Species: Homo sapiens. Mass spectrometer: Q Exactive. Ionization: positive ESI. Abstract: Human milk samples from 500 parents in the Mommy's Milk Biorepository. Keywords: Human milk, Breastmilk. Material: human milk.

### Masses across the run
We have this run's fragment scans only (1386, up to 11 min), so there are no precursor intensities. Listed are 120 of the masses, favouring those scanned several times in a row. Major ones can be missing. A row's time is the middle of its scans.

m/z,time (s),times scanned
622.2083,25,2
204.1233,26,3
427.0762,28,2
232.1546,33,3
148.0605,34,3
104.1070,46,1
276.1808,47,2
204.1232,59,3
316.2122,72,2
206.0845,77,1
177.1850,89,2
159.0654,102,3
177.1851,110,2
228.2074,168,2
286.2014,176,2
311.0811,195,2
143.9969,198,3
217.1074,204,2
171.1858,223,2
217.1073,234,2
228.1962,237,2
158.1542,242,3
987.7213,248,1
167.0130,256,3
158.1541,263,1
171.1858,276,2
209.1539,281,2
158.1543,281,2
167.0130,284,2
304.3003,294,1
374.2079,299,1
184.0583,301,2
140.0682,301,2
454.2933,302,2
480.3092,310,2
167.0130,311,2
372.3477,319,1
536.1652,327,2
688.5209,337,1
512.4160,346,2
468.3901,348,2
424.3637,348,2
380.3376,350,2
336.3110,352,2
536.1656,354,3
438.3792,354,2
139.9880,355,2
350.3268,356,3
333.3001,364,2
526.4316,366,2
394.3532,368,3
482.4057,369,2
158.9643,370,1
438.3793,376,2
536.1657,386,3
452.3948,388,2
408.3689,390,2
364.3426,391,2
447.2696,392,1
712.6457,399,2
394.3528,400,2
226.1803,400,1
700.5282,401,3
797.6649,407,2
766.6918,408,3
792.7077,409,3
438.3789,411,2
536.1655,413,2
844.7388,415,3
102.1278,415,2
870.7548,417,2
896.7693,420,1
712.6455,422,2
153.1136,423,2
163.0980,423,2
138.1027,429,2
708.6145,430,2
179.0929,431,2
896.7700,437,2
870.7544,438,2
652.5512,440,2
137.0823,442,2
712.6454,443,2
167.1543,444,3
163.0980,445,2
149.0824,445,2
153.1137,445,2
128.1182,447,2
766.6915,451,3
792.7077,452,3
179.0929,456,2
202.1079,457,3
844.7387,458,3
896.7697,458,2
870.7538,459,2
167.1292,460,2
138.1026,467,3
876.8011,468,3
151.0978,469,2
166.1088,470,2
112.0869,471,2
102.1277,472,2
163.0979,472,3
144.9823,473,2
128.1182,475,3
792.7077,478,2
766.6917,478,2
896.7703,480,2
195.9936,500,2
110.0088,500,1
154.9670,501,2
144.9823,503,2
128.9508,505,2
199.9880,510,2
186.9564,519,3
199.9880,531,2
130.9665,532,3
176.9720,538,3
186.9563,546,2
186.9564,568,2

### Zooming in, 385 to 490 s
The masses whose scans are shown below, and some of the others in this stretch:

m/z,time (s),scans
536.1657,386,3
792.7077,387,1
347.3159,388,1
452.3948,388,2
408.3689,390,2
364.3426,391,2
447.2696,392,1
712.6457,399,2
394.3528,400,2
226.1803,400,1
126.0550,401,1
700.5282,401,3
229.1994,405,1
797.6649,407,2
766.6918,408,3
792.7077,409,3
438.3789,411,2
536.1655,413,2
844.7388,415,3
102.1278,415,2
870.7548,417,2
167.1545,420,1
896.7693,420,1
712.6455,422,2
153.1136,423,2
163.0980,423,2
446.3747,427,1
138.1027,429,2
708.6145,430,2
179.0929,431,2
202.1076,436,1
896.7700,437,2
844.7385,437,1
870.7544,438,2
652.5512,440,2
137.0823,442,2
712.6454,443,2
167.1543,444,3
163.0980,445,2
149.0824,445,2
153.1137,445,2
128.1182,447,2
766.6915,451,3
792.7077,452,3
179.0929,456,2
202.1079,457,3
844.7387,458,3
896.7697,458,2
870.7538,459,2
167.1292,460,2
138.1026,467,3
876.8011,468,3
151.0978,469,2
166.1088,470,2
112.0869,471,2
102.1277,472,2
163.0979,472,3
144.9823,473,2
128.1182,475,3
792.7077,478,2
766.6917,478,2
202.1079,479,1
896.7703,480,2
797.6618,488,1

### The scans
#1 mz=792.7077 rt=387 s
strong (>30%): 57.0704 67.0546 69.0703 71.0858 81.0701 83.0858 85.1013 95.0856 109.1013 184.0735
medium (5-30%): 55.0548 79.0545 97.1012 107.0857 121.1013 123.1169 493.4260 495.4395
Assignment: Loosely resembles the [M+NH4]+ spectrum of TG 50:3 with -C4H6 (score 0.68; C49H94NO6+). Fragments with one fitting formula: 123.1169 C9H15+, 121.1013 C9H13+, 109.1013 C8H13+, 107.0857 C8H11+, 97.1012 C7H13+, 95.0856 C7H11+, 85.1013 C6H13+, 83.0858 C6H11+, 81.0701 C6H9+, 79.0545 C6H7+, 71.0858 C5H11+, 69.0703 C5H9+, 67.0546 C5H7+, 57.0704 C4H9+.

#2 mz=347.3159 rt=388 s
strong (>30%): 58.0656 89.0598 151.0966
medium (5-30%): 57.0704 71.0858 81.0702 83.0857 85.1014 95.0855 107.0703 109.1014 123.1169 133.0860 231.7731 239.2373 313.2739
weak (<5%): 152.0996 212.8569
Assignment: [M+H]+ of C20H42O4; a weak lead is 2-[2-(2-tetradecoxyethoxy)ethoxy]ethanol, CCCCCCCCCCCCCCOCCOCCOCCO or something close to it. Class: Organooxygen compounds.
Peaks:
m/z 57.0704 C4H9+
m/z 71.0858 C5H11+
m/z 81.0702 C6H9+
m/z 83.0857 C6H11+
m/z 85.1014 C6H13+
m/z 95.0855 C7H11+
m/z 107.0703 C4H11O3+
m/z 109.1014 C8H13+
m/z 123.1169 C9H15+
m/z 151.0966 C6H15O4+
m/z 313.2739 C19H37O3+

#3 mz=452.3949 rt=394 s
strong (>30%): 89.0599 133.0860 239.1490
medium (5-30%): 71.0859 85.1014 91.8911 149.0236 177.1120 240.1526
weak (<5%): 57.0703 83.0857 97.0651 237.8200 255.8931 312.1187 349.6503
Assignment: [M+NH4]+ of C24H50O6; probably CCCCCCCCCCCCCCOCCOCCOCCOCCOCCO or a near isomer. Class: Organooxygen compounds.
Peaks:
m/z 57.0703 C4H9+
m/z 71.0859 C5H11+
m/z 83.0857 C6H11+
m/z 85.1014 C6H13+
m/z 97.0651 C6H9O+
m/z 239.1490 C10H23O6+

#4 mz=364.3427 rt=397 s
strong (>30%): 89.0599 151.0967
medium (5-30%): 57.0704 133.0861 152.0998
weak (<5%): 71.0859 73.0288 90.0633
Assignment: Appears at about the same time as scan 2, and together they fit one molecule, C20H42O4, as [M+H]+ there and [M+NH4]+ here. [M+NH4]+ of C20H42O4; a weak lead is 2-[2-(2-tetradecoxyethoxy)ethoxy]ethanol, CCCCCCCCCCCCCCOCCOCCOCCO or something close to it. Class: Organooxygen compounds.
Peaks:
m/z 57.0704 C4H9+
m/z 71.0859 C5H11+
m/z 73.0288 C3H5O2+
m/z 151.0967 C6H15O4+

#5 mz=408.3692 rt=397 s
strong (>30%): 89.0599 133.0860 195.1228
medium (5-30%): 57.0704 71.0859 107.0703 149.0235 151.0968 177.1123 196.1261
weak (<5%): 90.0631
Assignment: [M+NH4]+ of C22H46O5; a weak lead is 2-[2-[2-(2-tetradecoxyethoxy)ethoxy]ethoxy]ethanol, CCCCCCCCCCCCCCOCCOCCOCCOCCO or something close to it. Class: Organooxygen compounds.
Peaks:
m/z 57.0704 C4H9+
m/z 71.0859 C5H11+
m/z 107.0703 C4H11O3+
m/z 151.0968 C6H15O4+
m/z 195.1228 C8H19O5+

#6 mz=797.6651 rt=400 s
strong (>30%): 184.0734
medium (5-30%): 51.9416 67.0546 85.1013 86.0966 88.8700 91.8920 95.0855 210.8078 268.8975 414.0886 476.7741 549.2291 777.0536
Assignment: Fragments with one fitting formula: 95.0855 C7H11+, 86.0966 C5H12N+, 85.1013 C6H13+, 67.0546 C5H7+.

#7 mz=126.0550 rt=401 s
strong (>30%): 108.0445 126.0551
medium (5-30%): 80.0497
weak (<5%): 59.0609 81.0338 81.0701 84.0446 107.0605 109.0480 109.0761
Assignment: C6H8NO2+; most likely C6H7NO2 as [M+H]+. No structure assigned.
Possible structures for C6H7NO2 [M+H]+ (probability):
4-Aminocatechol, Nc1ccc(O)c(O)c1: 0.10
3-aminobenzene-1,2-diol, Nc1cccc(O)c1O: 0.03
4-aminobenzene-1,3-diol, Nc1ccc(O)cc1O: 0.03
none of these: 0.84
Peaks:
m/z 80.0497 C5H6N+
m/z 81.0338 C5H5O+
m/z 84.0446 C4H6NO+
m/z 108.0445 C6H6NO+
m/z 126.0551 C6H8NO2+ precursor

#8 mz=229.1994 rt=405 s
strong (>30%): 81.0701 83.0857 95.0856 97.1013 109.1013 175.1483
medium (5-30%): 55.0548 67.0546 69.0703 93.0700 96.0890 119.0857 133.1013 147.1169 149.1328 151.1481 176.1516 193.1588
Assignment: Ion formula C13H26NO2+; adduct and structure open. Class: Fatty Acyls. The selected precursor is its M+1 isotope peak.

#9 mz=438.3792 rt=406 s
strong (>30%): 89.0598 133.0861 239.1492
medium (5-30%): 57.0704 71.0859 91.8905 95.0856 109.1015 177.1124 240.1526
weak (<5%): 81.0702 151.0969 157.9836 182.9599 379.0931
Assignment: C23H52NO6+; most likely C23H48O6 as [M+NH4]+. No structure assigned. Class: Organooxygen compounds.
Possible structures for C23H48O6 [M+NH4]+ (probability):
2-[2-[2-[2-(2-tridecoxyethoxy)ethoxy]ethoxy]ethoxy]ethanol, CCCCCCCCCCCCCOCCOCCOCCOCCOCCO: 0.13
CCCCCCCCCCCC(C)OCCOCCOCCOCCOCCO (in silico): 0.08
CCCCCCCC(CCCCC)OCCOCCOCCOCCOCCO: 0.03
none of these: 0.76
Peaks:
m/z 57.0704 C4H9+
m/z 71.0859 C5H11+
m/z 81.0702 C6H9+
m/z 95.0856 C7H11+
m/z 109.1015 C8H13+
m/z 151.0969 C6H15O4+
m/z 239.1492 C10H23O6+

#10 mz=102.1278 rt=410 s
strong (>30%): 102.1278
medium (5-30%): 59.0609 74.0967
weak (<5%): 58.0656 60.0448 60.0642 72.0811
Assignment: Likely Triethylamine, CCN(CC)CC (C6H15N, [M+H]+). Class: Organonitrogen compounds.
Possible structures for C6H15N [M+H]+ (probability):
Triethylamine, CCN(CC)CC: 0.79
none of these: 0.21
Peaks:
m/z 58.0656 C3H8N+
m/z 72.0811 C4H10N+
m/z 74.0967 C4H12N+
m/z 102.1278 C6H16N+ precursor

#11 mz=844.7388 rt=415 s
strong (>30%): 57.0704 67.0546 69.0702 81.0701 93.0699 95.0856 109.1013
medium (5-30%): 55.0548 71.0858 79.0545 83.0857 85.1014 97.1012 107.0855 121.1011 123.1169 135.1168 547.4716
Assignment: C53H98NO6+; most likely C53H94O6 as [M+NH4]+. No structure assigned.
Peaks:
m/z 55.0548 C4H7+
m/z 57.0704 C4H9+
m/z 67.0546 C5H7+
m/z 69.0702 C5H9+
m/z 71.0858 C5H11+
m/z 79.0545 C6H7+
m/z 81.0701 C6H9+
m/z 83.0857 C6H11+
m/z 85.1014 C6H13+
m/z 93.0699 C7H9+
m/z 95.0856 C7H11+
m/z 97.1012 C7H13+
m/z 107.0855 C8H11+
m/z 109.1013 C8H13+
m/z 121.1011 C9H13+
m/z 123.1169 C9H15+
m/z 135.1168 C10H15+
m/z 547.4716 C35H63O4+

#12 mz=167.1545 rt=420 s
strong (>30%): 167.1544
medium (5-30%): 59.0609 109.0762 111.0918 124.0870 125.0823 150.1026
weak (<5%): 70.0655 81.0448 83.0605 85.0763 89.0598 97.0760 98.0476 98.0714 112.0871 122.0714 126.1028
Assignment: Tentative composition C10H19N2+. This ion alone may not settle the call.

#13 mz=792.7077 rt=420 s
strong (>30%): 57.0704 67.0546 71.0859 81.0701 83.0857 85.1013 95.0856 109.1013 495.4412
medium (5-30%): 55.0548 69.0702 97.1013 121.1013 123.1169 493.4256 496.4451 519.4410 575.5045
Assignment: triacylglycerol; TG 46:2; C49H90O6; [M+NH4]+. Sum composition; the individual chains are not resolved.
Peaks:
m/z 55.0548 C4H7+
m/z 57.0704 C4H9+
m/z 67.0546 C5H7+
m/z 69.0702 C5H9+
m/z 71.0859 C5H11+
m/z 81.0701 C6H9+
m/z 83.0857 C6H11+
m/z 85.1013 C6H13+
m/z 95.0856 C7H11+
m/z 97.1013 C7H13+
m/z 109.1013 C8H13+
m/z 121.1013 C9H13+
m/z 123.1169 C9H15+
m/z 493.4256 C31H57O4+
m/z 495.4412 C31H59O4+
m/z 519.4410 C33H59O4+
m/z 575.5045 C37H67O4+

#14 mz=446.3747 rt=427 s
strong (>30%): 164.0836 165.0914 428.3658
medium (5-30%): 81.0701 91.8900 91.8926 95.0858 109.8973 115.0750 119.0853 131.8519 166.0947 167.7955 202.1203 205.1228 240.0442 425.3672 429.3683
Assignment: Fragments with one fitting formula: 165.0914 C10H13O2+, 119.0853 C9H11+, 115.0750 C6H11O2+, 95.0858 C7H11+, 81.0701 C6H9+.

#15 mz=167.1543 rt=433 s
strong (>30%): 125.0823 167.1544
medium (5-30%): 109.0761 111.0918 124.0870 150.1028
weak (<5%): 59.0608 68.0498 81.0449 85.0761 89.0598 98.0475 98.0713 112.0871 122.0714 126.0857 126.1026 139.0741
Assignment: Tentative composition C10H19N2+. A better scan would help confirm this.

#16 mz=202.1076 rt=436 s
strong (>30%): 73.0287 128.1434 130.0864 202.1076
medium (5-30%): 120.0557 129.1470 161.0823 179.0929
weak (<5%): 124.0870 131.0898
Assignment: Ion formula C9H16NO4+; adduct and structure open. A better scan would help confirm this.
Peaks:
m/z 73.0287 C3H5O2+
m/z 130.0864 C6H12NO2+
m/z 202.1076 C9H16NO4+ precursor

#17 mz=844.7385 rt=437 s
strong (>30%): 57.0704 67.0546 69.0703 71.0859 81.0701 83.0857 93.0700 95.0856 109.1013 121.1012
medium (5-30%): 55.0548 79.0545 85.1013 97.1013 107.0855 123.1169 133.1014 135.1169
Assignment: C53H98NO6+; most likely C53H94O6 as [M+NH4]+. No structure assigned.
Peaks:
m/z 55.0548 C4H7+
m/z 57.0704 C4H9+
m/z 67.0546 C5H7+
m/z 69.0703 C5H9+
m/z 71.0859 C5H11+
m/z 79.0545 C6H7+
m/z 81.0701 C6H9+
m/z 83.0857 C6H11+
m/z 85.1013 C6H13+
m/z 93.0700 C7H9+
m/z 95.0856 C7H11+
m/z 97.1013 C7H13+
m/z 107.0855 C8H11+
m/z 109.1013 C8H13+
m/z 121.1012 C9H13+
m/z 123.1169 C9H15+
m/z 133.1014 C10H13+
m/z 135.1169 C10H15+

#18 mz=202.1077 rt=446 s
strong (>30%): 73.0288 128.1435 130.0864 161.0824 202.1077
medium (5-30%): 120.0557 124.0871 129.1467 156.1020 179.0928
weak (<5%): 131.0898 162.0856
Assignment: Ion formula C9H16NO4+; adduct and structure open. A better scan would help confirm this.
Peaks:
m/z 73.0288 C3H5O2+
m/z 130.0864 C6H12NO2+
m/z 156.1020 C8H14NO2+
m/z 202.1077 C9H16NO4+ precursor

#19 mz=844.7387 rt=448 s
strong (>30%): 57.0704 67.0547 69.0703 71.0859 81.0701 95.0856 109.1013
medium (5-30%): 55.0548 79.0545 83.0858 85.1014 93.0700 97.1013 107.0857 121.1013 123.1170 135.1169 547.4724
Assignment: C53H98NO6+; most likely C53H94O6 as [M+NH4]+. No structure assigned.
Peaks:
m/z 55.0548 C4H7+
m/z 57.0704 C4H9+
m/z 67.0547 C5H7+
m/z 69.0703 C5H9+
m/z 71.0859 C5H11+
m/z 79.0545 C6H7+
m/z 81.0701 C6H9+
m/z 83.0858 C6H11+
m/z 85.1014 C6H13+
m/z 93.0700 C7H9+
m/z 95.0856 C7H11+
m/z 97.1013 C7H13+
m/z 107.0857 C8H11+
m/z 109.1013 C8H13+
m/z 121.1013 C9H13+
m/z 123.1170 C9H15+
m/z 135.1169 C10H15+
m/z 547.4724 C35H63O4+

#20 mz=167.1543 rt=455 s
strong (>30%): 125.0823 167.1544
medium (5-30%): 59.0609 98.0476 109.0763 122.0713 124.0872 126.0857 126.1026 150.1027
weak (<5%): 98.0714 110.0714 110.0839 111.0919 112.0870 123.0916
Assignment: Tentative composition C10H19N2+. This ion alone may not settle the call.

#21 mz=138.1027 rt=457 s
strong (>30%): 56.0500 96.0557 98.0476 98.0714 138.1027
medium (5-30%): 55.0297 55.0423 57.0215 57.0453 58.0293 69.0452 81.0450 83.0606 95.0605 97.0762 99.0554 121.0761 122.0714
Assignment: C7H12N3+; most likely C7H11N3 as [M+H]+. No structure assigned.
Peaks:
m/z 55.0297 C2H3N2+
m/z 56.0500 C3H6N+
m/z 57.0453 C2H5N2+
m/z 69.0452 C3H5N2+
m/z 81.0450 C4H5N2+
m/z 83.0606 C4H7N2+
m/z 95.0605 C5H7N2+
m/z 96.0557 C4H6N3+
m/z 97.0762 C5H9N2+
m/z 98.0714 C4H8N3+
m/z 121.0761 C7H9N2+
m/z 122.0714 C6H8N3+
m/z 138.1027 C7H12N3+ precursor

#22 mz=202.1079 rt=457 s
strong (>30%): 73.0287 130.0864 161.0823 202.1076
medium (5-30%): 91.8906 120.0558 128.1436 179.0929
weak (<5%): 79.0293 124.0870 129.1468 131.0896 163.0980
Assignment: Tentative composition C9H16NO4+. A better scan would help confirm this.
Peaks:
m/z 73.0287 C3H5O2+
m/z 130.0864 C6H12NO2+
m/z 202.1076 C9H16NO4+ precursor

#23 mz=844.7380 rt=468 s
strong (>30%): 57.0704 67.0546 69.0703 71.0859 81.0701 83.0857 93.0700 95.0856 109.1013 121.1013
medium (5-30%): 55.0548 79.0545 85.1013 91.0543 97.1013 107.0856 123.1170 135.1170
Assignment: C53H98NO6+; most likely C53H94O6 as [M+NH4]+. No structure assigned.
Peaks:
m/z 55.0548 C4H7+
m/z 57.0704 C4H9+
m/z 67.0546 C5H7+
m/z 69.0703 C5H9+
m/z 71.0859 C5H11+
m/z 79.0545 C6H7+
m/z 81.0701 C6H9+
m/z 83.0857 C6H11+
m/z 85.1013 C6H13+
m/z 91.0543 C7H7+
m/z 93.0700 C7H9+
m/z 95.0856 C7H11+
m/z 97.1013 C7H13+
m/z 107.0856 C8H11+
m/z 109.1013 C8H13+
m/z 121.1013 C9H13+
m/z 123.1170 C9H15+
m/z 135.1170 C10H15+

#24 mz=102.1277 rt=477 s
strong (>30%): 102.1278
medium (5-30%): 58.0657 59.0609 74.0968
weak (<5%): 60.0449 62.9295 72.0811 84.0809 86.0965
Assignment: Ion formula C6H16N+; adduct and structure open.

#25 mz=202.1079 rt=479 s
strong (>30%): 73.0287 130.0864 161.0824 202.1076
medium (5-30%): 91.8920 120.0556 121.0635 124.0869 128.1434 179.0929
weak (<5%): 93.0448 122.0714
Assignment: Ion formula C9H16NO4+; adduct and structure open. A better scan would help confirm this.
Peaks:
m/z 73.0287 C3H5O2+
m/z 130.0864 C6H12NO2+
m/z 202.1076 C9H16NO4+ precursor

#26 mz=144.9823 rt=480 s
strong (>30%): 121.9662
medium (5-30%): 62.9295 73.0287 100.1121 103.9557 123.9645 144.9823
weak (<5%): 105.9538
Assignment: Reads as inorganic or metal-containing ion.

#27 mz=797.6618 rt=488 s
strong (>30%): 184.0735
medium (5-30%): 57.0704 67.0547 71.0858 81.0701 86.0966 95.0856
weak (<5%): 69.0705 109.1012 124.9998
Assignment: Fragments with one fitting formula: 95.0856 C7H11+, 86.0966 C5H12N+, 81.0701 C6H9+, 71.0858 C5H11+, 67.0547 C5H7+.

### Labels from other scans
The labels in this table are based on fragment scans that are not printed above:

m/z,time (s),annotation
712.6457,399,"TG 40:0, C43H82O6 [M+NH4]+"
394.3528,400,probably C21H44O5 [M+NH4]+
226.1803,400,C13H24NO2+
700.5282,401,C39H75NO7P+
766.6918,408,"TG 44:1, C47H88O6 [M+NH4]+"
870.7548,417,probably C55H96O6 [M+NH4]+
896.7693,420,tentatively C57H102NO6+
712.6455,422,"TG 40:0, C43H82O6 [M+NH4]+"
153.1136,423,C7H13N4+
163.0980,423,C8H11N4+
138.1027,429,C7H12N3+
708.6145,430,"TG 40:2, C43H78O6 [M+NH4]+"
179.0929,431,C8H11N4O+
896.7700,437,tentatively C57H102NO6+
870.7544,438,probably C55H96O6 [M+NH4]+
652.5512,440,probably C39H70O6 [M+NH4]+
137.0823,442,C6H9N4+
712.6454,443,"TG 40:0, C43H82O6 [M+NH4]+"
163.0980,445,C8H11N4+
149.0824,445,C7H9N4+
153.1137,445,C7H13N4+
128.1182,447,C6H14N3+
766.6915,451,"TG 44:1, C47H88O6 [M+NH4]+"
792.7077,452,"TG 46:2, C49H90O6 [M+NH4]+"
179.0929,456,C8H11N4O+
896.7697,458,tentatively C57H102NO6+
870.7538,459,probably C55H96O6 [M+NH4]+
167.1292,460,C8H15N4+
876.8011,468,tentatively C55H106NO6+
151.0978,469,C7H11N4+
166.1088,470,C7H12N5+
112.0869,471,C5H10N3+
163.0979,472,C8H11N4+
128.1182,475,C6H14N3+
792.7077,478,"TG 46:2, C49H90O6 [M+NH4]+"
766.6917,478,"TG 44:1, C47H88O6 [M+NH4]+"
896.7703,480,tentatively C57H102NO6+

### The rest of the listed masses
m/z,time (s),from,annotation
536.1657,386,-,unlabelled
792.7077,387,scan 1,unlabelled
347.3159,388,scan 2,"tentatively 2-[2-(2-tetradecoxyethoxy)ethoxy]ethanol or an isomer, C20H42O4 [M+H]+, usually a lab contaminant"
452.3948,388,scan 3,"likely CCCCCCCCCCCCCCOCCOCCOCCOCCOCCO or an isomer, C24H50O6 [M+NH4]+, usually a lab contaminant"
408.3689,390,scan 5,"tentatively 2-[2-[2-(2-tetradecoxyethoxy)ethoxy]ethoxy]ethanol or an isomer, C22H46O5 [M+NH4]+, usually a lab contaminant"
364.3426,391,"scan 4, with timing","probably [M+NH4]+ of the molecule that gives 347.3159 (tentatively 2-[2-(2-tetradecoxyethoxy)ethoxy]ethanol or an isomer), usually a lab contaminant"
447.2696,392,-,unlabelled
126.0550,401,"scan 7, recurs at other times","probably C6H7NO2 [M+H]+ (perhaps background, or a peak's tail)"
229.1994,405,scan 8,perhaps an isotope peak of C13H26NO2+
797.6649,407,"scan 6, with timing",probably [M+Na]+ of the molecule that gives 792.7077 (TG 46:2)
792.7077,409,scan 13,"TG 46:2, C49H90O6 [M+NH4]+"
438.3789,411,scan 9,probably C23H48O6 [M+NH4]+
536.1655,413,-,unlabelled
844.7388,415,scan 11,probably C53H94O6 [M+NH4]+
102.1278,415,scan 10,"likely Triethylamine, C6H15N [M+H]+, usually a lab contaminant"
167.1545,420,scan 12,tentatively C10H19N2+
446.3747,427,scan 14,unlabelled
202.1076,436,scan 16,probably C9H16NO4+
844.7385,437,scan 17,probably C53H94O6 [M+NH4]+
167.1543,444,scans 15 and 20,tentatively C10H19N2+
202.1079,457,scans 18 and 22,probably C9H16NO4+
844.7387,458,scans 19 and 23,probably C53H94O6 [M+NH4]+
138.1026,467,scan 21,probably C7H11N3 [M+H]+
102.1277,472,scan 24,probably C6H16N+
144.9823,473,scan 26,probably an inorganic or metal-containing ion
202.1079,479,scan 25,probably C9H16NO4+
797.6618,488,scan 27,unlabelled

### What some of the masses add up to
- At 388 s, 2 masses probably come from one molecule, tentatively 2-[2-(2-tetradecoxyethoxy)ethoxy]ethanol or an isomer (C20H42O4), usually a lab contaminant: 347.3159 [M+H]+ and 364.3426 [M+NH4]+.
- At 409 s, 2 masses probably come from one molecule, TG 46:2 (C49H90O6): 792.7077 [M+NH4]+ and 797.6649 [M+Na]+.